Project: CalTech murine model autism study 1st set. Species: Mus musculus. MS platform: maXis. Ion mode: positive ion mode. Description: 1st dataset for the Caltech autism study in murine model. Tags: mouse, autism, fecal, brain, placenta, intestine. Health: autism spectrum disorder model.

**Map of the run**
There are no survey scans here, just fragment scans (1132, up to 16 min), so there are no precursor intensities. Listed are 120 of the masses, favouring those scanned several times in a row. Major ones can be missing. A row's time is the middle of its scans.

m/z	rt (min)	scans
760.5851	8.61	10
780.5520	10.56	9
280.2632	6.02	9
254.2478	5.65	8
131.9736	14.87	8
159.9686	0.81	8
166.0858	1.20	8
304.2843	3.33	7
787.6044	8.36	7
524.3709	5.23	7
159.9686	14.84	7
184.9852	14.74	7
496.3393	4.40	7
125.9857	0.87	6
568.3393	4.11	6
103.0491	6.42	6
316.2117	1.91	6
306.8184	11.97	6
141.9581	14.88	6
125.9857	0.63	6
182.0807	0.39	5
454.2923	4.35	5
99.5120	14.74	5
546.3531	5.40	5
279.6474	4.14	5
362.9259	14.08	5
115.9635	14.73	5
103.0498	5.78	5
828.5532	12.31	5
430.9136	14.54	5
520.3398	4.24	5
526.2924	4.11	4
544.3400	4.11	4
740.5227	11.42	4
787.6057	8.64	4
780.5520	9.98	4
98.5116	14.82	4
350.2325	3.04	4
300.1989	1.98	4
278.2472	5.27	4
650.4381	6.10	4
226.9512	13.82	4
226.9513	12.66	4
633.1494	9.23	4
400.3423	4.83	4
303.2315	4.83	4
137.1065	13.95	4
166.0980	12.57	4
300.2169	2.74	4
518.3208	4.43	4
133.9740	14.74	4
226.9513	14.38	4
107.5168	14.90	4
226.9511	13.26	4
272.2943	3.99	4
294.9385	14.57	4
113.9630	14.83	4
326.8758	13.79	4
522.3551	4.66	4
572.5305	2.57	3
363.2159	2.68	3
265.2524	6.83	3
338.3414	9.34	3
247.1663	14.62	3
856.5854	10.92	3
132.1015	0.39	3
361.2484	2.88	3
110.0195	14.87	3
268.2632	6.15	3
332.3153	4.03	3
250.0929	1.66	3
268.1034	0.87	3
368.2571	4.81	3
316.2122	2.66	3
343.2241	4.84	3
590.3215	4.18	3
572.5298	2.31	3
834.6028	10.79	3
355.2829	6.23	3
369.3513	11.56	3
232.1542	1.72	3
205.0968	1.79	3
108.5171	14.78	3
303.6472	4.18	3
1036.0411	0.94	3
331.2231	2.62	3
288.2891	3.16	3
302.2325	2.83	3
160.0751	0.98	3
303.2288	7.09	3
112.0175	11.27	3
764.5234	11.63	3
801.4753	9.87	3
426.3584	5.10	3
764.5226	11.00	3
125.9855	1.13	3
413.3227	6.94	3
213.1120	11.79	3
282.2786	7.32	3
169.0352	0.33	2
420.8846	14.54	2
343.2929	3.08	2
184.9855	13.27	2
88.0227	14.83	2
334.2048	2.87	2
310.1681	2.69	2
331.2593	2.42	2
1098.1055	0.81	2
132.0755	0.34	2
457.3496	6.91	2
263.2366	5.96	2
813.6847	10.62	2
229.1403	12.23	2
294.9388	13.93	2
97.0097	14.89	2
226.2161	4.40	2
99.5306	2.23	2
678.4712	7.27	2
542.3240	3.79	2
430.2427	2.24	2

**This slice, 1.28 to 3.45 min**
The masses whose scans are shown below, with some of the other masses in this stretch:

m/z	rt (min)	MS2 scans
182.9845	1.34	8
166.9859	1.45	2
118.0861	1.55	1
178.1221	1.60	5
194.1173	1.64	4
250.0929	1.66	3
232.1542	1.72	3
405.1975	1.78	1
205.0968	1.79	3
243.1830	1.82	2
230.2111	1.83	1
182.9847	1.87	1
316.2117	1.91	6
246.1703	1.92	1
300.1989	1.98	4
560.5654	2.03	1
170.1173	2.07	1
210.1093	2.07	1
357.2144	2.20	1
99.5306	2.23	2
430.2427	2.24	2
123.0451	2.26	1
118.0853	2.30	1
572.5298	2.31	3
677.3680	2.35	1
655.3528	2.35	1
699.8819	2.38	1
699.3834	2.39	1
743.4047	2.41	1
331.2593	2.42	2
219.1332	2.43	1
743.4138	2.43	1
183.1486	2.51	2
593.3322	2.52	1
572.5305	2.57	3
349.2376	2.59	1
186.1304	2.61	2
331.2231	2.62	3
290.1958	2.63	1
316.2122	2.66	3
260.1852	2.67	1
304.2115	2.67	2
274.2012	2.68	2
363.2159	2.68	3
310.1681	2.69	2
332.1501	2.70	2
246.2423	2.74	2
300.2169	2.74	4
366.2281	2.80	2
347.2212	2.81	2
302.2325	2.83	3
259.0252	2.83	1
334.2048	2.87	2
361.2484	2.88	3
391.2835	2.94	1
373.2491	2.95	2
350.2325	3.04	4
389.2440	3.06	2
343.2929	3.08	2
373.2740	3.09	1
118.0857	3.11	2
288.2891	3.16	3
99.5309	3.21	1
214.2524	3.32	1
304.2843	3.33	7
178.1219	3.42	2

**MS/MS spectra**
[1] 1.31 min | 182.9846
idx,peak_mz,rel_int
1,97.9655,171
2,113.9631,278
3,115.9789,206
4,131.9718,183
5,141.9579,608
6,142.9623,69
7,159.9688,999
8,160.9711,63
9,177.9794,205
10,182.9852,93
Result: Likely inorganic or metal-containing ion. Estimated probability 0.80.

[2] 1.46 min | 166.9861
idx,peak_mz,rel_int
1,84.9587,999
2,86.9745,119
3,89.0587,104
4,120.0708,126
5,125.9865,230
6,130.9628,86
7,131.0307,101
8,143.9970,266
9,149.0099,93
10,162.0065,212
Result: Likely calcium adduct ion: CaC3H6NO3Na+. Estimated probability 0.57.

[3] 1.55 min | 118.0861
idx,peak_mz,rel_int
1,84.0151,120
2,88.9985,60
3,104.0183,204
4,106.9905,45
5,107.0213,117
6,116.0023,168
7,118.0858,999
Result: Ion formula probably C5H12NO2+.

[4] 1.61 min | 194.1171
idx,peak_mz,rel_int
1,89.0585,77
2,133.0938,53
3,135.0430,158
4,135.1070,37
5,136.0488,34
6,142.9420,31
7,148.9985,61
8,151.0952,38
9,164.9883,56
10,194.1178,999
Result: Ion formula probably C11H16NO2+.

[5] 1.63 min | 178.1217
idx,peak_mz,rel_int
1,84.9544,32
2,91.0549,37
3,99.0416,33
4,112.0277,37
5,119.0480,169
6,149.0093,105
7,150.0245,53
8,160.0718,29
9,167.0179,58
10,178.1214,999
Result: Ion formula C11H16NO+; adduct and structure open. A better scan would help confirm this.

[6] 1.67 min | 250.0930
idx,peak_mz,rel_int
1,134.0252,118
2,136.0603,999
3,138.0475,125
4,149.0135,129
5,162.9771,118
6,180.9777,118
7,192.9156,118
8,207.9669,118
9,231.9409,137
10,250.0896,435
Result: Ion formula probably C10H12N5O3+.

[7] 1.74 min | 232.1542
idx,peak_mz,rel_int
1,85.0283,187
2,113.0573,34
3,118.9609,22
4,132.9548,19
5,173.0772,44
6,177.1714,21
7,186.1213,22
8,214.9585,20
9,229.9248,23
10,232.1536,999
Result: Ion formula C11H22NO4+; adduct and structure open.

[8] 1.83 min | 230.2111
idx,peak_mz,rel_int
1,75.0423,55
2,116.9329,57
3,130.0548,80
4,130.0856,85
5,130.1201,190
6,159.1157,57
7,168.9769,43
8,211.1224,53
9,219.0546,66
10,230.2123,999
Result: Ion formula probably C13H28NO2+.

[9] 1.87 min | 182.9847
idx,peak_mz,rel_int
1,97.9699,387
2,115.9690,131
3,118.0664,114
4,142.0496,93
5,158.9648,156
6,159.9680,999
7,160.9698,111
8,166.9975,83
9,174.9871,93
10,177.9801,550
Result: Likely inorganic or metal-containing ion. Estimated probability 0.80.

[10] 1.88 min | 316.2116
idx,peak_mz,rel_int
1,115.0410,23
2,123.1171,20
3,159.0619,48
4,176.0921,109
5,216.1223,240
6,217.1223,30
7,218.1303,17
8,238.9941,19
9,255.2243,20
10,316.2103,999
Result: Ion C16H30NO5+, likely [M+H]+ of C16H29NO5; structure open. Estimated probability 0.83.
Annotated peaks: 316.2103 C16H30NO5+ precursor | 217.1223 C14H17O2+ | 216.1223 C10H18NO4+ | 176.0921 C7H14NO4+ | 123.1171 C9H15+
Candidates for C16H29NO5 [M+H]+, with the chance of each: COC(=O)CCC(=O)OCCN1C(C)(C)CC(O)CC1(C)C: 21% | C=C(CC(=O)OC)OOCCN1C(C)(C)CC(O)CC1(C)C: 16% | none of these: 63%

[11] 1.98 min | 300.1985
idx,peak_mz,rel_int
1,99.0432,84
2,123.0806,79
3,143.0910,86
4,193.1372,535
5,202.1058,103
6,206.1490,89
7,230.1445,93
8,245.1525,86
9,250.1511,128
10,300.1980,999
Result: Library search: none. Formula: undetermined. Low-mass fragments fit 123.0806 C8H11O+.

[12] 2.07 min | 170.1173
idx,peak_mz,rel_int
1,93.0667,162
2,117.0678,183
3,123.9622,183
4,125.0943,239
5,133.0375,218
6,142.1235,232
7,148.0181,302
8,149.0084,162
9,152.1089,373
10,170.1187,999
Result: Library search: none. Formula: undetermined. Neutral losses: CH3NO to 125.0943.

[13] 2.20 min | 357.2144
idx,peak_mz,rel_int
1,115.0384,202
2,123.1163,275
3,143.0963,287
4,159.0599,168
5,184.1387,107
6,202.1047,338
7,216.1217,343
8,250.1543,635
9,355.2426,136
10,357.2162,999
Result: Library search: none. Formula: undetermined. Low-mass fragments fit 123.1163 C9H15+, 115.0384 C5H7O3+.

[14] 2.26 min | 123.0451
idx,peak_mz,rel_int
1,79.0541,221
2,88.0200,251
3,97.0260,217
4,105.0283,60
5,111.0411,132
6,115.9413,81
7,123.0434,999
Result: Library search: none. Formula: undetermined. Neutral losses: CO2 to 79.0541. Low-mass fragments fit 79.0541 C6H7+.

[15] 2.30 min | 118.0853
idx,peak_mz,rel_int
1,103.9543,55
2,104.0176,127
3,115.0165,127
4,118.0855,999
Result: Ion formula probably C5H12NO2+. A better scan would help confirm this.

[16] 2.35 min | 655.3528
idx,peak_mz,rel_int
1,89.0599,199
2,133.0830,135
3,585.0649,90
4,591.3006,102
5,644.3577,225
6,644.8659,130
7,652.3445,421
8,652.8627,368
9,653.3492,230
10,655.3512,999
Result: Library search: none. Formula: undetermined. Low-mass fragments fit 89.0599 C4H9O2+. Possible markers: 89.0599 (polyethylene glycol unit).

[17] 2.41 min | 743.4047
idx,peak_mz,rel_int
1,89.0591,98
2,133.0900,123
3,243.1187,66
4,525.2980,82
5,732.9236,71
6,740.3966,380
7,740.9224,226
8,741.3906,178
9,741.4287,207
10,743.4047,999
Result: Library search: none. Formula: undetermined. Low-mass fragments fit 89.0591 C4H9O2+. Possible markers: 89.0591 (polyethylene glycol unit).

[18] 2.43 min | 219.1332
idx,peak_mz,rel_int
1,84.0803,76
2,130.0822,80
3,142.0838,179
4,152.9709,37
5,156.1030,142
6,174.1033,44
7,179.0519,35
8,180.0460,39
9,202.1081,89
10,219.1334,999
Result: Ion C9H19N2O4+, likely [M+H]+ of C9H18N2O4; structure open.

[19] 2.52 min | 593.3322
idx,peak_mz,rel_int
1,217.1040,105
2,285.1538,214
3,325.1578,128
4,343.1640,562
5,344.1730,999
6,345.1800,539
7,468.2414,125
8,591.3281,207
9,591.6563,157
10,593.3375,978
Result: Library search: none. Formula: undetermined.

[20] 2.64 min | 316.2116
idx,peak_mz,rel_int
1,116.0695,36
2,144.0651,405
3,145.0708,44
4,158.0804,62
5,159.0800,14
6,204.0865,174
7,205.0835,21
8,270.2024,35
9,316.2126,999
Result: Ion C16H30NO5+, likely [M+H]+ of C16H29NO5; structure open. Estimated probability 0.97.
Annotated peaks: 316.2126 C16H30NO5+ precursor | 204.0865 C8H14NO5+ | 158.0804 C7H12NO3+ | 144.0651 C6H10NO3+ | 116.0695 C5H10NO2+

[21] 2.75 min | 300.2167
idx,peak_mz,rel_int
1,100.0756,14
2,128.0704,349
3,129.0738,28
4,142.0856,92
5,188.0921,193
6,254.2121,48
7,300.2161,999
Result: Ion C16H30NO4+, likely [M+H]+ of C16H29NO4; structure open. Estimated probability 0.99.
Annotated peaks: 300.2161 C16H30NO4+ precursor | 254.2121 C15H28NO2+ | 188.0921 C8H14NO4+ | 142.0856 C7H12NO2+ | 128.0704 C6H10NO2+ | 100.0756 C5H10NO+
Candidates for C16H29NO4 [M+H]+, with the chance of each: 4-(2-ethylhexoxy)-4-oxo-2-pyrrolidin-1-ylbutanoic acid, CCCCC(CC)COC(=O)CC(C(=O)O)N1CCCC1: 22% | CCCCC(CC)COC(=O)CCN1CCCC1C(=O)O (in silico): 8% | none of these: 70%

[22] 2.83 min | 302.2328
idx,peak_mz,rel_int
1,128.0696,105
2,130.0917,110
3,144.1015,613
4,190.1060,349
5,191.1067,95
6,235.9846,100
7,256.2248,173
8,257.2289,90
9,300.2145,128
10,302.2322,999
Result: Ion C16H32NO4+, likely [M+H]+ of C16H31NO4; structure open. Estimated probability 0.79.
Annotated peaks: 302.2322 C16H32NO4+ precursor | 256.2248 C15H30NO2+ | 190.1060 C8H16NO4+ | 144.1015 C7H14NO2+ | 128.0696 C6H10NO2+

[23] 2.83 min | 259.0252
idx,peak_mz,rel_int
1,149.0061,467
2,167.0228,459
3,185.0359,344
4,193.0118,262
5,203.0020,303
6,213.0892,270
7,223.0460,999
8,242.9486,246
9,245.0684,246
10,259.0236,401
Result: Likely iron adduct ion: FeC9H15O5+. A better scan would help confirm this. Estimated probability 0.77.

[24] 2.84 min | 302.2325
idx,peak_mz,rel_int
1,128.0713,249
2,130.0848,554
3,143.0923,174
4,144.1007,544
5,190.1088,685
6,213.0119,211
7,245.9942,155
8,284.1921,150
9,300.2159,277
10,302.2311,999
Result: Ion formula probably C16H32NO4+.

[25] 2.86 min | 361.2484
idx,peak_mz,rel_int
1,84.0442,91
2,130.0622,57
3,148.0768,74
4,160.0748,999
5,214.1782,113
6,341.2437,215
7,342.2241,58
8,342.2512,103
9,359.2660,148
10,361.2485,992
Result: Ion C21H33N2O3+, likely [M+H]+ of C21H32N2O3; structure open. Estimated probability 0.71.
Annotated peaks: 361.2485 C21H33N2O3+ precursor | 214.1782 C12H24NO2+ | 160.0748 C10H10NO+ | 84.0442 C4H6NO+

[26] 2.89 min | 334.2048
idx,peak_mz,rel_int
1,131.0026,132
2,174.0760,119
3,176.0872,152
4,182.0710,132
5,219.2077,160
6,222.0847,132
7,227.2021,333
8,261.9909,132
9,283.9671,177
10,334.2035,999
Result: Ion formula C16H32NO4S+; adduct and structure open. A better scan would help confirm this.

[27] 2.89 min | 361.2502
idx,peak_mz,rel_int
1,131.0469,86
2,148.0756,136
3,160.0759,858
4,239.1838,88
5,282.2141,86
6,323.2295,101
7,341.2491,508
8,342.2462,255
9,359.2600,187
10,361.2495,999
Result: Ion C21H33N2O3+, likely [M+H]+ of C21H32N2O3; structure open. Estimated probability 0.92. Likely class: Indoles and derivatives. A better scan would help confirm this.
Annotated peaks: 361.2495 C21H33N2O3+ precursor | 323.2295 C18H31N2O3+ | 160.0759 C10H10NO+ | 148.0756 C9H10NO+
Candidates for C21H32N2O3 [M+H]+, with the chance of each: CCCCCCCCOC(=O)CCNCCc1c[nH]c2ccc(O)cc12 (in silico): 8% | CCCCC(CC)COC(=O)CCNCCc1c[nH]c2ccc(O)cc12 (in silico): 7% | none of these: 85%

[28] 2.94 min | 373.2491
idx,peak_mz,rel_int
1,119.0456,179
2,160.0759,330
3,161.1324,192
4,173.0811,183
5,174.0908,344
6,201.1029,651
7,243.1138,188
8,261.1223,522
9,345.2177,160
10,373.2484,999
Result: Ion formula probably C22H33N2O3+. A better scan would help confirm this.

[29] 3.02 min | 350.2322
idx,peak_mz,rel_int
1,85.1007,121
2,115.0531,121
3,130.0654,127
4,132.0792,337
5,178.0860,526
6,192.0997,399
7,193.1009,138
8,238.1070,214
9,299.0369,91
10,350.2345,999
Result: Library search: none. Formula candidates: C20H32NO4+ 0.89. Top candidate: [M+H]+ of C20H31NO4. Assuming C20H32NO4+: fragment formulas: 238.1070 C12H16NO4+, 192.0997 C11H14NO2+, 178.0860 C10H12NO2+, 132.0792 C9H10N+, 130.0654 C9H8N+, 115.0531 C9H7+, 85.1007 C6H13+.

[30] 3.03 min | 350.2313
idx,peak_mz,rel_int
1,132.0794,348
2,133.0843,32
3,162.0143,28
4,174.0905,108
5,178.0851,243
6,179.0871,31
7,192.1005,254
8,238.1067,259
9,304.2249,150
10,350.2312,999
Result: Ion C20H32NO4+, likely [M+H]+ of C20H31NO4; structure open. Estimated probability 0.95. Likely class: Carboxylic acids and derivatives.
Annotated peaks: 350.2312 C20H32NO4+ precursor | 304.2249 C19H30NO2+ | 238.1067 C12H16NO4+ | 192.1005 C11H14NO2+ | 178.0851 C10H12NO2+ | 174.0905 C11H12NO+ | 132.0794 C9H10N+
Candidates for C20H31NO4 [M+H]+, with the chance of each: CCCCC(CC)COC(=O)CCNC(Cc1ccccc1)C(=O)O (in silico): 16% | none of these: 84%

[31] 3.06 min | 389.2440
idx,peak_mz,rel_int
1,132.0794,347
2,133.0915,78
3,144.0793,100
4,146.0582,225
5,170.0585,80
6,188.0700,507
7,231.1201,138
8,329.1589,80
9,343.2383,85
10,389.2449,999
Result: Ion C22H33N2O4+, likely [M+H]+ of C22H32N2O4; structure open. Estimated probability 0.87.
Annotated peaks: 389.2449 C22H33N2O4+ precursor | 343.2383 C21H31N2O2+ | 329.1589 C19H23NO4+• | 188.0700 C11H10NO2+ | 170.0585 C11H8NO+ | 146.0582 C9H8NO+ | 144.0793 C10H10N+ | 132.0794 C9H10N+
Candidates for C22H32N2O4 [M+H]+, with the chance of each: O=C(CCCCCCCCCCO)NC(Cc1c[nH]c2ccccc12)C(=O)O: 38% | CC(O)CCCCCCCCC(=O)NC(Cc1c[nH]c2ccccc12)C(=O)O (in silico): 6% | none of these: 56%

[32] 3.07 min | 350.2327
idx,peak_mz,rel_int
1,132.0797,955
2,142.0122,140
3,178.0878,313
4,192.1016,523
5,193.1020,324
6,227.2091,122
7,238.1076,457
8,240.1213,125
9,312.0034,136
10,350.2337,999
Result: Ion C20H32NO4+, likely [M+H]+ of C20H31NO4; structure open. Estimated probability 0.83.
Annotated peaks: 350.2337 C20H32NO4+ precursor | 240.1213 C12H18NO4+ | 238.1076 C12H16NO4+ | 192.1016 C11H14NO2+ | 142.0122 C5H4NO4+ | 132.0797 C9H10N+
Candidates for C20H31NO4 [M+H]+, with the chance of each: CC(C)(C)OC(=O)CCNC(Cc1ccccc1)C(=O)OC(C)(C)C: 21% | none of these: 79%

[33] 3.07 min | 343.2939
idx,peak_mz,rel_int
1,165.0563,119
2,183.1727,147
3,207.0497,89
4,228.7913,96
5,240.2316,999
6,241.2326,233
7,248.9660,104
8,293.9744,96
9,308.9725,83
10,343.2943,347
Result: Ion formula probably C19H39N2O3+. Estimated probability 0.89.
Annotated peaks: 343.2943 C19H39N2O3+ precursor | 240.2316 C15H30NO+ | 183.1727 C12H23O+

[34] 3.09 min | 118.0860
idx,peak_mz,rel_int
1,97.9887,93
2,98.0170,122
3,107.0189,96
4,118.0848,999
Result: Ion formula C5H12NO2+; adduct and structure open.

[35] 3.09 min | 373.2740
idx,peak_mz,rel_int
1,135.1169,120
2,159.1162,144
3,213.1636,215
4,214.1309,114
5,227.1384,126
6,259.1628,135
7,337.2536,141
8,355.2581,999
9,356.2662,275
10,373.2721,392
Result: Ion formula C24H37O3+; adduct and structure open. A better scan would help confirm this.

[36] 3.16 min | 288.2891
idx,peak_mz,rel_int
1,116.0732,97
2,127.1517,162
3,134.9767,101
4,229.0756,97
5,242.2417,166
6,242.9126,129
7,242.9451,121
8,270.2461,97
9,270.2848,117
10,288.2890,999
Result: Ion formula probably C17H38NO2+.

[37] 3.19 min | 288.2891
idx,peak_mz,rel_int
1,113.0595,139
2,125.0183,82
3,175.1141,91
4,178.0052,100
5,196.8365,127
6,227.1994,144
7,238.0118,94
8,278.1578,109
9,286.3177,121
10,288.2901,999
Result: Ion formula probably C17H38NO2+.

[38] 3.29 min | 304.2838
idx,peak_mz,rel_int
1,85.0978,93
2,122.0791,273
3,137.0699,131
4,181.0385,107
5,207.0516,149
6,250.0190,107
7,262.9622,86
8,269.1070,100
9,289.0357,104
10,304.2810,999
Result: Ion formula probably C17H38NO3+. A better scan would help confirm this.

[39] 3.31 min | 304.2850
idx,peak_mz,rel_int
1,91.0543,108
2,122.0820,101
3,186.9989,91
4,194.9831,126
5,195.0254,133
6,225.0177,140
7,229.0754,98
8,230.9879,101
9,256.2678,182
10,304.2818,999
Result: Ion formula probably C17H38NO3+. A better scan would help confirm this.

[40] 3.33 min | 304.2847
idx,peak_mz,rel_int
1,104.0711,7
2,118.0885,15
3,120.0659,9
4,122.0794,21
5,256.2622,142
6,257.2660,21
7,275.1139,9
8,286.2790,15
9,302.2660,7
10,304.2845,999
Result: Ion formula probably C17H38NO3+. A better scan would help confirm this. Estimated probability 0.89.
Annotated peaks: 304.2845 C17H38NO3+ precursor | 256.2622 C16H34NO+ | 122.0794 C4H12NO3+ | 120.0659 C4H10NO3+ | 104.0711 C4H10NO2+

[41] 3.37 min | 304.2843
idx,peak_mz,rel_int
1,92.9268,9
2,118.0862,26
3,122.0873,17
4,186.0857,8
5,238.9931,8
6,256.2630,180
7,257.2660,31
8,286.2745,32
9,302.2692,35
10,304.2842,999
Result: Ion formula probably C17H38NO3+. A better scan would help confirm this. Estimated probability 0.80.
Annotated peaks: 304.2842 C17H38NO3+ precursor | 286.2745 C17H36NO2+ | 256.2630 C16H34NO+ | 118.0862 C5H12NO2+

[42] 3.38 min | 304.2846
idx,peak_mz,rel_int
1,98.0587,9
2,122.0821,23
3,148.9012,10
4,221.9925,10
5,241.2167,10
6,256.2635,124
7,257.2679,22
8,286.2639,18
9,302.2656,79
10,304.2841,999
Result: Ion formula probably C17H38NO3+.

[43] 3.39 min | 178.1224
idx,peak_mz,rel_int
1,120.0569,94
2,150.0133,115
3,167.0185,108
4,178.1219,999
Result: Ion formula C11H16NO+; adduct and structure open.

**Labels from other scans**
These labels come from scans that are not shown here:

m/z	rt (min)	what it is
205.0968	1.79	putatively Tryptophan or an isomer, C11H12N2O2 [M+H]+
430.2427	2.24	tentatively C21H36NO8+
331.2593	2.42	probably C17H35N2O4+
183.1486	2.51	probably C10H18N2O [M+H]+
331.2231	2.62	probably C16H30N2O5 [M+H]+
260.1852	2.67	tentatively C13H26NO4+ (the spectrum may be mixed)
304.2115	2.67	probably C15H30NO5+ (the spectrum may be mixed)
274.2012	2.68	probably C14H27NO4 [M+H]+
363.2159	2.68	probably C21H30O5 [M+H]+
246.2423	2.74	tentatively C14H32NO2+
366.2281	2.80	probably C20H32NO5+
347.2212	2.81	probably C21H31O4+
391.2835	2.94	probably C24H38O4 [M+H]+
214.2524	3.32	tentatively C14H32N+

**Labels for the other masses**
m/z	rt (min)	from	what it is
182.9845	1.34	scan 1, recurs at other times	probably an inorganic or metal-containing ion (perhaps background, or a peak's tail)
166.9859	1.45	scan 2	probably a calcium adduct ion
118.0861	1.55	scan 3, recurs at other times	tentatively C5H12NO2+ (perhaps background, or a peak's tail)
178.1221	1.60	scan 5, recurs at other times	probably C11H16NO+ (perhaps background, or a peak's tail)
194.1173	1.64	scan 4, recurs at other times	tentatively C11H16NO2+ (perhaps background, or a peak's tail)
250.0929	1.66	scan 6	tentatively C10H12N5O3+
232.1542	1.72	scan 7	probably C11H22NO4+
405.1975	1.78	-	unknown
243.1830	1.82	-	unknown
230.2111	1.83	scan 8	tentatively C13H28NO2+
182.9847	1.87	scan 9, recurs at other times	probably an inorganic or metal-containing ion (perhaps background, or a peak's tail)
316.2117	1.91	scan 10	probably C16H29NO5 [M+H]+
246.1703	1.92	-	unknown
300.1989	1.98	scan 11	unknown
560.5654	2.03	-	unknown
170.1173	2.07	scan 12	unknown
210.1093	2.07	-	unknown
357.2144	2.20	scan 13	unknown
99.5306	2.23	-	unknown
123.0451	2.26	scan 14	unknown
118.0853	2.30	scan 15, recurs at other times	tentatively C5H12NO2+ (perhaps background, or a peak's tail)
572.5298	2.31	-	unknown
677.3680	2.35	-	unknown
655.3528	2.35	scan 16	unknown
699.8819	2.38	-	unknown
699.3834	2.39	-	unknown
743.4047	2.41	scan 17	unknown
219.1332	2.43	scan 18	probably C9H18N2O4 [M+H]+
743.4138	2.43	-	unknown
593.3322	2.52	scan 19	unknown
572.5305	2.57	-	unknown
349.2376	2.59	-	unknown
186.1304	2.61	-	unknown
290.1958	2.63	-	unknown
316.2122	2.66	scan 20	probably C16H29NO5 [M+H]+
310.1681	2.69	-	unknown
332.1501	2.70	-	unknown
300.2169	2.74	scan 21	probably C16H29NO4 [M+H]+
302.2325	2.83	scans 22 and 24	probably C16H31NO4 [M+H]+
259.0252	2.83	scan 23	probably an iron adduct ion
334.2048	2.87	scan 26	probably C16H32NO4S+
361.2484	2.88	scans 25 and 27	probably C21H32N2O3 [M+H]+
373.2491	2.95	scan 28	tentatively C22H33N2O3+
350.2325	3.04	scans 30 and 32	probably C20H31NO4 [M+H]+
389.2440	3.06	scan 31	probably C22H32N2O4 [M+H]+
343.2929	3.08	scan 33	tentatively C19H39N2O3+
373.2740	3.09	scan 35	probably C24H37O3+
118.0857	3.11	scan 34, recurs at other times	probably C5H12NO2+ (perhaps background, or a peak's tail)
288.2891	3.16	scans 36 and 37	tentatively C17H38NO2+
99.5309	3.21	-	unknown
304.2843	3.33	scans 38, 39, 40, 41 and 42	tentatively C17H38NO3+
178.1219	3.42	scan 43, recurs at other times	probably C11H16NO+ (perhaps background, or a peak's tail)